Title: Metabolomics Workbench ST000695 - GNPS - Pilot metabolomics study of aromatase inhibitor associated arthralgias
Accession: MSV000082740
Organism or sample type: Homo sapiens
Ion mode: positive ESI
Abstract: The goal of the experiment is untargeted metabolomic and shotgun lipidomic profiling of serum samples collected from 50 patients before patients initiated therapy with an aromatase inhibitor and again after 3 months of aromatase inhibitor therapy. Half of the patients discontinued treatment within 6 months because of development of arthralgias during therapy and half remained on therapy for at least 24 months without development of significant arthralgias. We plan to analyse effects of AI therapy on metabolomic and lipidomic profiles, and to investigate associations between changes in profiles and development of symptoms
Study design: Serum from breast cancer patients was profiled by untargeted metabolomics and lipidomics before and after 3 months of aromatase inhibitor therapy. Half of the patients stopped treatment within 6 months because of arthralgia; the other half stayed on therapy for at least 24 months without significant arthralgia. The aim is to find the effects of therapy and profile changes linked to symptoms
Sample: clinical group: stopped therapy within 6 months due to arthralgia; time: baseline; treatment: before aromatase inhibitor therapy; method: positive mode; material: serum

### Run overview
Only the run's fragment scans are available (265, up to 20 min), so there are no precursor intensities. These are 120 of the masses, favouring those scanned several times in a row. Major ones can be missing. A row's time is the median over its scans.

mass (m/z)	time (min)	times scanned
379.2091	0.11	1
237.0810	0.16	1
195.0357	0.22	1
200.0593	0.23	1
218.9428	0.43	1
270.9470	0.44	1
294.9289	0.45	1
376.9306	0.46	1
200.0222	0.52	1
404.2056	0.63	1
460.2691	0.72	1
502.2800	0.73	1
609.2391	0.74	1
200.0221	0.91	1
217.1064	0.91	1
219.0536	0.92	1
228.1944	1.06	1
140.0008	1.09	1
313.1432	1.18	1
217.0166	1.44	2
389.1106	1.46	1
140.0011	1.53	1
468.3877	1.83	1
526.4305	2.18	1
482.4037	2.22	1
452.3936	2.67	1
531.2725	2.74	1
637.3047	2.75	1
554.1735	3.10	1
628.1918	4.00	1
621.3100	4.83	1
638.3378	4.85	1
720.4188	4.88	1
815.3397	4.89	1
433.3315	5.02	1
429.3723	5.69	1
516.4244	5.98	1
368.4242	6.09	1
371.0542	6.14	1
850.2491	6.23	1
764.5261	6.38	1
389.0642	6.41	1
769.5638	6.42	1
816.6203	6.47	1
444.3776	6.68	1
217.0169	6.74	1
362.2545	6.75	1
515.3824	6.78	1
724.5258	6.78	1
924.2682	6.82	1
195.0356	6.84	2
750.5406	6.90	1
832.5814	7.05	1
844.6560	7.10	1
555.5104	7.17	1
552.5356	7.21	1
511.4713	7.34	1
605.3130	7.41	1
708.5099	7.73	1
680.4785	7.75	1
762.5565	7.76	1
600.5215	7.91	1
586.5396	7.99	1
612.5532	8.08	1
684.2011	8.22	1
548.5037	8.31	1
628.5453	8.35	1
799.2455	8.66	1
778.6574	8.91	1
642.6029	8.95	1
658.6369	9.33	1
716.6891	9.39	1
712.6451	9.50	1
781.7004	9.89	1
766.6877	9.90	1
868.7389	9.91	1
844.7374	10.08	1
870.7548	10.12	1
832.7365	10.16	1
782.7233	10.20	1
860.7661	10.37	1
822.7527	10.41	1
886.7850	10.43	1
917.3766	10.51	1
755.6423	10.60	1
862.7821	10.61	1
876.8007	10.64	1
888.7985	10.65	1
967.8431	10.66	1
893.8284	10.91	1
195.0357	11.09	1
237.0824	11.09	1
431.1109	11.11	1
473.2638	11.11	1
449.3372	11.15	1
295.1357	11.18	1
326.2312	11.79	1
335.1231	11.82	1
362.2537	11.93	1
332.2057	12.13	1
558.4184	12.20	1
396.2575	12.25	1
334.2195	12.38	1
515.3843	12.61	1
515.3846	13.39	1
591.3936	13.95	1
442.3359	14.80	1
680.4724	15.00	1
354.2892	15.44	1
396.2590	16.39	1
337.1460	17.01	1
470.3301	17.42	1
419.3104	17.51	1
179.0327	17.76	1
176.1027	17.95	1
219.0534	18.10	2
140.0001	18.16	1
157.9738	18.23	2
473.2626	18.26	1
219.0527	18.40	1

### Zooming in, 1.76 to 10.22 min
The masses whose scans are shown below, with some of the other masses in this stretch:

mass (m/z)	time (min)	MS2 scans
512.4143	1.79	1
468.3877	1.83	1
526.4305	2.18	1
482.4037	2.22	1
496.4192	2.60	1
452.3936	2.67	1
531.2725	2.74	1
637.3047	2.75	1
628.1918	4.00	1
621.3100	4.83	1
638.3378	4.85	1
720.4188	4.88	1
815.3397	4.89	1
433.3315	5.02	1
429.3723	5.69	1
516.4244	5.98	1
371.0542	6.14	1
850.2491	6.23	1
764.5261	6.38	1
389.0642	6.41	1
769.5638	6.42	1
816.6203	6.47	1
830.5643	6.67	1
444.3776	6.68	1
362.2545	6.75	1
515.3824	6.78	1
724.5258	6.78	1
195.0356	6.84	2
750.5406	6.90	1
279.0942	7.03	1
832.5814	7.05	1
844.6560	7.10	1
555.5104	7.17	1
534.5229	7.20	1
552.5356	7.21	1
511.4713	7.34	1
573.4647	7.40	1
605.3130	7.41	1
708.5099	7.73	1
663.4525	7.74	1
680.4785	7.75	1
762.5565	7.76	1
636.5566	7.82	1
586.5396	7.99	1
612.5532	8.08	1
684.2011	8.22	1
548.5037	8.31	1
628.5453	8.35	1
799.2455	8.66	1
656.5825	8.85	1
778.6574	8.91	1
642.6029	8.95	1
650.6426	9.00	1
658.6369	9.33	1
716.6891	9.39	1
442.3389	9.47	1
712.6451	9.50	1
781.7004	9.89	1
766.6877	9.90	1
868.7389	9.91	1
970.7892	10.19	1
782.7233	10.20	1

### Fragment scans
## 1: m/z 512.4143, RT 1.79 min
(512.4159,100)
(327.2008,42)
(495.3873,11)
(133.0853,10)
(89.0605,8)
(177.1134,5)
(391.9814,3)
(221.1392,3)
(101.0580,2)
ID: Ion C26H58NO8+, likely [M+NH4]+ of C26H54O8; structure open.
Candidates for C26H54O8 [M+NH4]+, with the chance of each: Dodecylheptaglycol, CCCCCCCCCCCCOCCOCCOCCOCCOCCOCCOCCO: 0.18; CCCCCCCCCCC(C)OCCOCCOCCOCCOCCOCCOCCO (in silico): 0.07; CCCCCCCC(CCCC)OCCOCCOCCOCCOCCOCCOCCO: 0.06; something else: 0.69
Peak formulas, by exact mass: 89.0605 C4H9O2+; 133.0853 C6H13O3+; 177.1134 C8H17O4+; 221.1392 C10H21O5+; 327.2008 C14H31O8+; 495.3873 C26H55O8+; 512.4159 C26H58NO8+ precursor

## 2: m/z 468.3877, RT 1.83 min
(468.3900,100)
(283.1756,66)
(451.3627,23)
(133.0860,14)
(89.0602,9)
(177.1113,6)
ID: Ion C24H54NO7+, likely [M+NH4]+ of C24H50O7; structure open.
Candidates for C24H50O7 [M+NH4]+, with the chance of each: Hexaethylene glycol monododecyl ether, CCCCCCCCCCCCOCCOCCOCCOCCOCCOCCO: 0.45; CCCCCCCCCCC(C)OCCOCCOCCOCCOCCOCCO (in silico): 0.04; CCCCCCCC(CCCC)OCCOCCOCCOCCOCCOCCO: 0.03; something else: 0.48
Peak formulas, by exact mass: 283.1756 C12H27O7+; 451.3627 C24H51O7+; 468.3900 C24H54NO7+ precursor

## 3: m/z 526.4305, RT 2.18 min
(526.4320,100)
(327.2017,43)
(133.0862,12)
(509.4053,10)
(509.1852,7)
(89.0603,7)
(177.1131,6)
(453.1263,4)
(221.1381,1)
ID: Ion C27H60NO8+, likely [M+NH4]+ of C27H56O8; structure open. Class: Organooxygen compounds.
Peak formulas, by exact mass: 327.2017 C14H31O8+; 509.4053 C27H57O8+; 526.4320 C27H60NO8+ precursor

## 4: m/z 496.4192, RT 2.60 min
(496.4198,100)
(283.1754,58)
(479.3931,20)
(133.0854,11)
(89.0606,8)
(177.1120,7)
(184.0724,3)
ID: Ion C26H58NO7+, likely [M+NH4]+ of C26H54O7; structure open.
Peak formulas, by exact mass: 283.1754 C12H27O7+; 479.3931 C26H55O7+; 496.4198 C26H58NO7+ precursor

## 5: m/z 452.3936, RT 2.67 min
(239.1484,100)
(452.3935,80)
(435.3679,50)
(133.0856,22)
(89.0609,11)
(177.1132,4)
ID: Ion C24H54NO6+, likely [M+NH4]+ of C24H50O6; structure open. Class: Organooxygen compounds.
Candidates for C24H50O6 [M+NH4]+, with the chance of each: CCCCCCCCCCCCCCOCCOCCOCCOCCOCCO: 0.43; CCCCCCCCCCCCC(C)OCCOCCOCCOCCOCCO (in silico): 0.05; something else: 0.52
Peak formulas, by exact mass: 239.1484 C10H23O6+; 435.3679 C24H51O6+; 452.3935 C24H54NO6+ precursor

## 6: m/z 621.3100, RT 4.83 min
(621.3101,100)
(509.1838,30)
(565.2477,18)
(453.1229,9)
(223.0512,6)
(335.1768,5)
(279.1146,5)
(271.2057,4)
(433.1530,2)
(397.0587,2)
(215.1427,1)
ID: Ion C33H51O7P2+, likely [M+H]+ of C33H50O7P2; structure open. Class: Benzene and substituted derivatives.
Peak formulas, by exact mass: 215.1427 C15H19O+; 271.2057 C19H27O+; 397.0587 C17H19O7P2+; 433.1530 C19H31O7P2+; 453.1229 C21H27O7P2+; 509.1838 C25H35O7P2+; 565.2477 C29H43O7P2+; 621.3101 C33H51O7P2+ precursor

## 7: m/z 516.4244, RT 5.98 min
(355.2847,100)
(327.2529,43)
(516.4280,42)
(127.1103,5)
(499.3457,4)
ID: Ion C29H58NO6+, likely [M+NH4]+ of C29H54O6; structure open. Class: Glycerolipids.
Peak formulas, by exact mass: 327.2529 C19H35O4+; 355.2847 C21H39O4+; 516.4280 C29H58NO6+ precursor

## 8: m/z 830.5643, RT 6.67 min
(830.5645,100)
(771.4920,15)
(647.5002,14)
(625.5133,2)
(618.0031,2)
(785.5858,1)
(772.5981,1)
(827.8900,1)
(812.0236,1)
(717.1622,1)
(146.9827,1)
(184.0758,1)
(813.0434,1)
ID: Ion C46H82NNaO8P+, likely [M+Na]+ of C46H82NO8P; structure open.
Peak formulas, by exact mass: 146.9827 C2H5NaO4P+; 771.4920 C43H73NaO8P+; 830.5645 C46H82NNaO8P+ precursor

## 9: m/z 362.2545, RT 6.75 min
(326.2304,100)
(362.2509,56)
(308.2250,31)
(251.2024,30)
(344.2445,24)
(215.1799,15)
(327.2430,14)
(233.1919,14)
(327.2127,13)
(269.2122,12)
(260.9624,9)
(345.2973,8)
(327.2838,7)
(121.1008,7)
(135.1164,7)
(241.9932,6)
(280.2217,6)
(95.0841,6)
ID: Ion C18H36NO6+, likely [M+H]+ of C18H35NO6; structure open.
Candidates for C18H35NO6 [M+H]+, with the chance of each: O=C(O)CNC(=O)CCCCCCCC(O)C(O)CCCCCCO (in silico): 0.19; something else: 0.81
Peak formulas, by exact mass: 121.1008 C9H13+; 135.1164 C10H15+; 215.1799 C16H23+; 233.1919 C16H25O+; 251.2024 C16H27O2+; 269.2122 C16H29O3+; 308.2250 C18H30NO3+; 326.2304 C18H32NO4+; 344.2445 C18H34NO5+; 362.2509 C18H36NO6+ precursor

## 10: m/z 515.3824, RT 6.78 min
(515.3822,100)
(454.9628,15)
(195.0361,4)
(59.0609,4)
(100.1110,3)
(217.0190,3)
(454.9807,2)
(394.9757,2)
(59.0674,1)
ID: Small ions: 100.1110 C6H14N+, 59.0609 C2H7N2+.

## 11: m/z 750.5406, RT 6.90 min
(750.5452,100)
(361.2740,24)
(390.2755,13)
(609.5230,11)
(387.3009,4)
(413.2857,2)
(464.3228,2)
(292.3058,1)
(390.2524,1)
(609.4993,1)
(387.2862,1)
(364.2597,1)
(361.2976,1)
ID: Ion C43H77NO7P+, likely [M+H]+ of C43H76NO7P; structure open.
Peak formulas, by exact mass: 361.2740 C23H37O3+; 387.3009 C22H44O3P+; 390.2755 C20H41NO4P+; 750.5452 C43H77NO7P+ precursor

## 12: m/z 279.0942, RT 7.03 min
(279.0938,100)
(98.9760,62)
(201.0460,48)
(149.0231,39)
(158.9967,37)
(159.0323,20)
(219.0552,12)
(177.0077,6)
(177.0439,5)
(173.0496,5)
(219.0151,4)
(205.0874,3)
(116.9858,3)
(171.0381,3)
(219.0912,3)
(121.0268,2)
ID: Composition C18H16OP+; not identified further. Some main peaks are unassigned, so the spectrum may be mixed.

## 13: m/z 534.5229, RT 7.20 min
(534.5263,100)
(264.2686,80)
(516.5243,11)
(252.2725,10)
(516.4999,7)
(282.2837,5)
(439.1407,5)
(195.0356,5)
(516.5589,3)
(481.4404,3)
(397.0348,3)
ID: Composition C35H68NO2+; not identified further. This ion alone may not settle the call.
Peak formulas, by exact mass: 264.2686 C18H34N+; 534.5263 C35H68NO2+ precursor

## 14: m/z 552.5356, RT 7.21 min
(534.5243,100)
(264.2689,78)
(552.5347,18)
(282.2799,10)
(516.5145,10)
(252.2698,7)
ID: Lipid: Cer 18:1;O2/17:0 (C35H69NO3, [M+H]+).
Peak formulas, by exact mass: 252.2698 C17H34N+; 264.2689 C18H34N+; 282.2799 C18H36NO+; 516.5145 C35H66NO+; 534.5243 C35H68NO2+; 552.5347 C35H70NO3+ precursor

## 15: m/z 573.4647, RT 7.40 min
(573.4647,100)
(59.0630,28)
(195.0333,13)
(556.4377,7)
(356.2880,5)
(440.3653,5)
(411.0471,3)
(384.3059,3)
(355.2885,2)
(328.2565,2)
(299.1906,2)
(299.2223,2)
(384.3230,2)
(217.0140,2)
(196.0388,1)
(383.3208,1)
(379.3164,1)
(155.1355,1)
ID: Tentative composition C35H66KO3+. This ion alone may not settle the call.

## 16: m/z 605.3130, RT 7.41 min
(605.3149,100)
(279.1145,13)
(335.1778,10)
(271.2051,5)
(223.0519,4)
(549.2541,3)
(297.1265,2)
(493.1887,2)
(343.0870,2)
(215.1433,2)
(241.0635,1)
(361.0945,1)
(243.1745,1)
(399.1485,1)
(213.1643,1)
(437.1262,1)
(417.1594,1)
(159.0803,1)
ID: Bis (2,4-di-tert-butylphenyl) pentaerythritol diphosphite, C33H50O6P2, [M+H]+, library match (level 2). SMILES CC(C)(C)c1ccc(OP2OCC3(CO2)COP(Oc2ccc(C(C)(C)C)cc2C(C)(C)C)OC3)c(C(C)(C)C)c1.
Peak formulas, by exact mass: 159.0803 C11H11O+; 213.1643 C16H21+; 215.1433 C15H19O+; 223.0519 C11H12O3P+; 243.1745 C17H23O+; 271.2051 C19H27O+; 605.3149 C33H51O6P2+ precursor

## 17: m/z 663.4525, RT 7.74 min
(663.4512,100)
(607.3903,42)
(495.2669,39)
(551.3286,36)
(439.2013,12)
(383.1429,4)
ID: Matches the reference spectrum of Tris(2,4-di-tert-butylphenyl)phosphate. Formula C42H63O4P, ion [M+H]+, structure CC(C)(C)c1ccc(OP(=O)(Oc2ccc(C(C)(C)C)cc2C(C)(C)C)Oc2ccc(C(C)(C)C)cc2C(C)(C)C)c(C(C)(C)C)c1.
Peak formulas, by exact mass: 383.1429 C22H24O4P+; 439.2013 C26H32O4P+; 495.2669 C30H40O4P+; 551.3286 C34H48O4P+; 607.3903 C38H56O4P+; 663.4512 C42H64O4P+ precursor

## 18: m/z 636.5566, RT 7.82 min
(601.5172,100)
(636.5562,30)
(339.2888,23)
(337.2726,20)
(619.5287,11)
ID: Fragments are those of a diacylglycerol. Mass fits DG 18:1_18:2, C39H70O5, as [M+NH4]+.
Peak formulas, by exact mass: 337.2726 C21H37O3+; 339.2888 C21H39O3+; 601.5172 C39H69O4+; 619.5287 C39H71O5+; 636.5562 C39H74NO5+ precursor

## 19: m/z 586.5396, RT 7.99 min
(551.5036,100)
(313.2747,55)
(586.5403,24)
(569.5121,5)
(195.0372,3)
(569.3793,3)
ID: DG 16:0_16:0, C35H68O5, [M+NH4]+; diacylglycerol by its class-specific fragments.
Peak formulas, by exact mass: 313.2747 C19H37O3+; 551.5036 C35H67O4+; 569.5121 C35H69O5+; 586.5403 C35H72NO5+ precursor

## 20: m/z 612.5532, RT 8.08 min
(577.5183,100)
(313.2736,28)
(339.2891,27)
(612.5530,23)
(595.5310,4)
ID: Fragments are those of a diacylglycerol. Mass fits DG 16:0_18:1, C37H70O5, as [M+NH4]+.
Peak formulas, by exact mass: 313.2736 C19H37O3+; 339.2891 C21H39O3+; 577.5183 C37H69O4+; 595.5310 C37H71O5+; 612.5530 C37H74NO5+ precursor

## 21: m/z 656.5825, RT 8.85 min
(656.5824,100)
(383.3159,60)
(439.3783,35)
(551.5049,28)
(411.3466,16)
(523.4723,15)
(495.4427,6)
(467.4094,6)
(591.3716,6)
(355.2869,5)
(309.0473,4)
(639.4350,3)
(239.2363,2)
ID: Lipid: TG 36:0 (C39H74O6, [M+NH4]+).
Peak formulas, by exact mass: 355.2869 C21H39O4+; 383.3159 C23H43O4+; 411.3466 C25H47O4+; 439.3783 C27H51O4+; 467.4094 C29H55O4+; 495.4427 C31H59O4+; 523.4723 C33H63O4+; 551.5049 C35H67O4+; 656.5824 C39H78NO6+ precursor

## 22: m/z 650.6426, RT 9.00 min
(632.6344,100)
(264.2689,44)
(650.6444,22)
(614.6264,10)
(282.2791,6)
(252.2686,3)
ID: The fragments point to ceramide: Cer 18:1;O2/24:0, C42H83NO3, [M+H]+.
Peak formulas, by exact mass: 264.2689 C18H34N+; 282.2791 C18H36NO+; 614.6264 C42H80NO+; 632.6344 C42H82NO2+; 650.6444 C42H84NO3+ precursor

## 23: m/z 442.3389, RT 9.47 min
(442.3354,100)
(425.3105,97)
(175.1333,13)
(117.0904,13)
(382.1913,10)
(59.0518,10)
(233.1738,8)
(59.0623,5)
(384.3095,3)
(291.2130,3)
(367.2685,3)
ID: Likely PPG (7), CC(O)COC(C)COC(C)COC(C)COC(C)COC(C)COC(C)CO or a close isomer (C21H44O8, [M+NH4]+).
Candidates for C21H44O8 [M+NH4]+, with the chance of each: PPG (7), CC(O)COC(C)COC(C)COC(C)COC(C)COC(C)COC(C)CO: 0.20; CC(O)COCC(C)OCC(C)OCC(C)OCC(C)OCC(C)OCC(C)O: 0.07; OCCCOCCCOCCCOCCCOCCCOCCCOCCCO: 0.06; something else: 0.67
Peak formulas, by exact mass: 117.0904 C6H13O2+; 175.1333 C9H19O3+; 233.1738 C12H25O4+; 425.3105 C21H45O8+; 442.3354 C21H48NO8+ precursor

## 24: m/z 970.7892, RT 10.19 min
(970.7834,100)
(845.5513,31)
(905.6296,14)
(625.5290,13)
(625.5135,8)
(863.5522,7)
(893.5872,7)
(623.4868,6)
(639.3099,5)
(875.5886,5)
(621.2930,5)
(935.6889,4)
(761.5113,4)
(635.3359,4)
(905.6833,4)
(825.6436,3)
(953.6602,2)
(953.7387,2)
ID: Tentative composition C63H104NO6+.

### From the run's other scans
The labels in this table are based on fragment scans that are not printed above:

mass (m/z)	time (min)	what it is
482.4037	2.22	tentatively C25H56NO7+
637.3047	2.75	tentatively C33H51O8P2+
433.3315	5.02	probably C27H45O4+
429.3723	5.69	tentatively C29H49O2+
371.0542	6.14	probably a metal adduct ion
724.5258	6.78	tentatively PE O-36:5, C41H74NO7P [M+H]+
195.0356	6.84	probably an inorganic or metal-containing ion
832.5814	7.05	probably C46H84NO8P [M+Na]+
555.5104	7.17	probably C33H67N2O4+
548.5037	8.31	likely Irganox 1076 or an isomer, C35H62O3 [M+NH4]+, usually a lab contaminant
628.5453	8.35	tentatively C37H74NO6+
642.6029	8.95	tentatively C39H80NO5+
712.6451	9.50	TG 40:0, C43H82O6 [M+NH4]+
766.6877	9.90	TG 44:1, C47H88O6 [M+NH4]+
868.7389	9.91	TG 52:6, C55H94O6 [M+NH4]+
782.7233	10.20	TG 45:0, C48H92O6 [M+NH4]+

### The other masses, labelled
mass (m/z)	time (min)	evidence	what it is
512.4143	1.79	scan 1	probably C26H54O8 [M+NH4]+
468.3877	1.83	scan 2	probably C24H50O7 [M+NH4]+
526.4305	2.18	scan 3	probably C27H56O8 [M+NH4]+
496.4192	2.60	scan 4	probably C26H54O7 [M+NH4]+
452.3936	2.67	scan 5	probably C24H50O6 [M+NH4]+
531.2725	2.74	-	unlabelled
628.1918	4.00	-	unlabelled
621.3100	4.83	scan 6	probably C33H50O7P2 [M+H]+
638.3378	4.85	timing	probably [M+NH4]+ of the molecule that gives 621.3100 (C33H50O7P2)
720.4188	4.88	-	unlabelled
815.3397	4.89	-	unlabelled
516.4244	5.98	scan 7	probably C29H54O6 [M+NH4]+
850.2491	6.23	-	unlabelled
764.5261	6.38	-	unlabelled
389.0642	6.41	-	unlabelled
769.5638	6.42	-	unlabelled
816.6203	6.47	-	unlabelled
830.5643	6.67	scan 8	probably C46H82NO8P [M+Na]+
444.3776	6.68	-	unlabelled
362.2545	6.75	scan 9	probably C18H35NO6 [M+H]+
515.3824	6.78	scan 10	unlabelled
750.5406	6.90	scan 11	probably C43H76NO7P [M+H]+
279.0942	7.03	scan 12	probably C18H16OP+ (the spectrum may be mixed)
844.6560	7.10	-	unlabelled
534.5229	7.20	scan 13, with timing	probably [M+H-H2O]+ of the molecule that gives 552.5356 (Cer 18:1;O2/17:0)
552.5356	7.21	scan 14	Cer 18:1;O2/17:0, C35H69NO3 [M+H]+
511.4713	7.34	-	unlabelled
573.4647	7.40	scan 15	tentatively C35H66KO3+
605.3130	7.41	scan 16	putatively Bis (2,4-di-tert-butylphenyl) pentaerythritol diphosphite, C33H50O6P2 [M+H]+, usually a lab contaminant
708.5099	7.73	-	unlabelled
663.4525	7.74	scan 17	putatively Tris(2,4-di-tert-butylphenyl)phosphate, C42H63O4P [M+H]+, usually a lab contaminant
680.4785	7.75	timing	probably [M+NH4]+ of the molecule that gives 663.4525 (putatively Tris(2,4-di-tert-butylphenyl)phosphate), usually a lab contaminant
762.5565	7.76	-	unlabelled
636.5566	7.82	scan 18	DG 18:1_18:2, C39H70O5 [M+NH4]+
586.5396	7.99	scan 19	DG 16:0_16:0, C35H68O5 [M+NH4]+
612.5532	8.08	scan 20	DG 16:0_18:1, C37H70O5 [M+NH4]+
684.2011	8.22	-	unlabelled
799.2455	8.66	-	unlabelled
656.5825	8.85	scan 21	TG 36:0, C39H74O6 [M+NH4]+
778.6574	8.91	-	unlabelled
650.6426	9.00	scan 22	Cer 18:1;O2/24:0, C42H83NO3 [M+H]+
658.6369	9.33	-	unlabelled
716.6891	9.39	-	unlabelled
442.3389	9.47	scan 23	likely PPG (7) or an isomer, C21H44O8 [M+NH4]+, usually a lab contaminant
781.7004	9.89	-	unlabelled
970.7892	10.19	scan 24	tentatively C63H104NO6+

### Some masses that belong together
- At 4.83 min, 2 masses probably come from one molecule, C33H50O7P2: 621.3100 [M+H]+ and 638.3378 [M+NH4]+.
- At 7.21 min, 2 masses probably come from one molecule, Cer 18:1;O2/17:0 (C35H69NO3): 552.5356 [M+H]+ and 534.5229 [M+H-H2O]+.
- At 7.74 min, 2 masses probably come from one molecule, putatively Tris(2,4-di-tert-butylphenyl)phosphate (C42H63O4P), usually a lab contaminant: 663.4525 [M+H]+ and 680.4785 [M+NH4]+.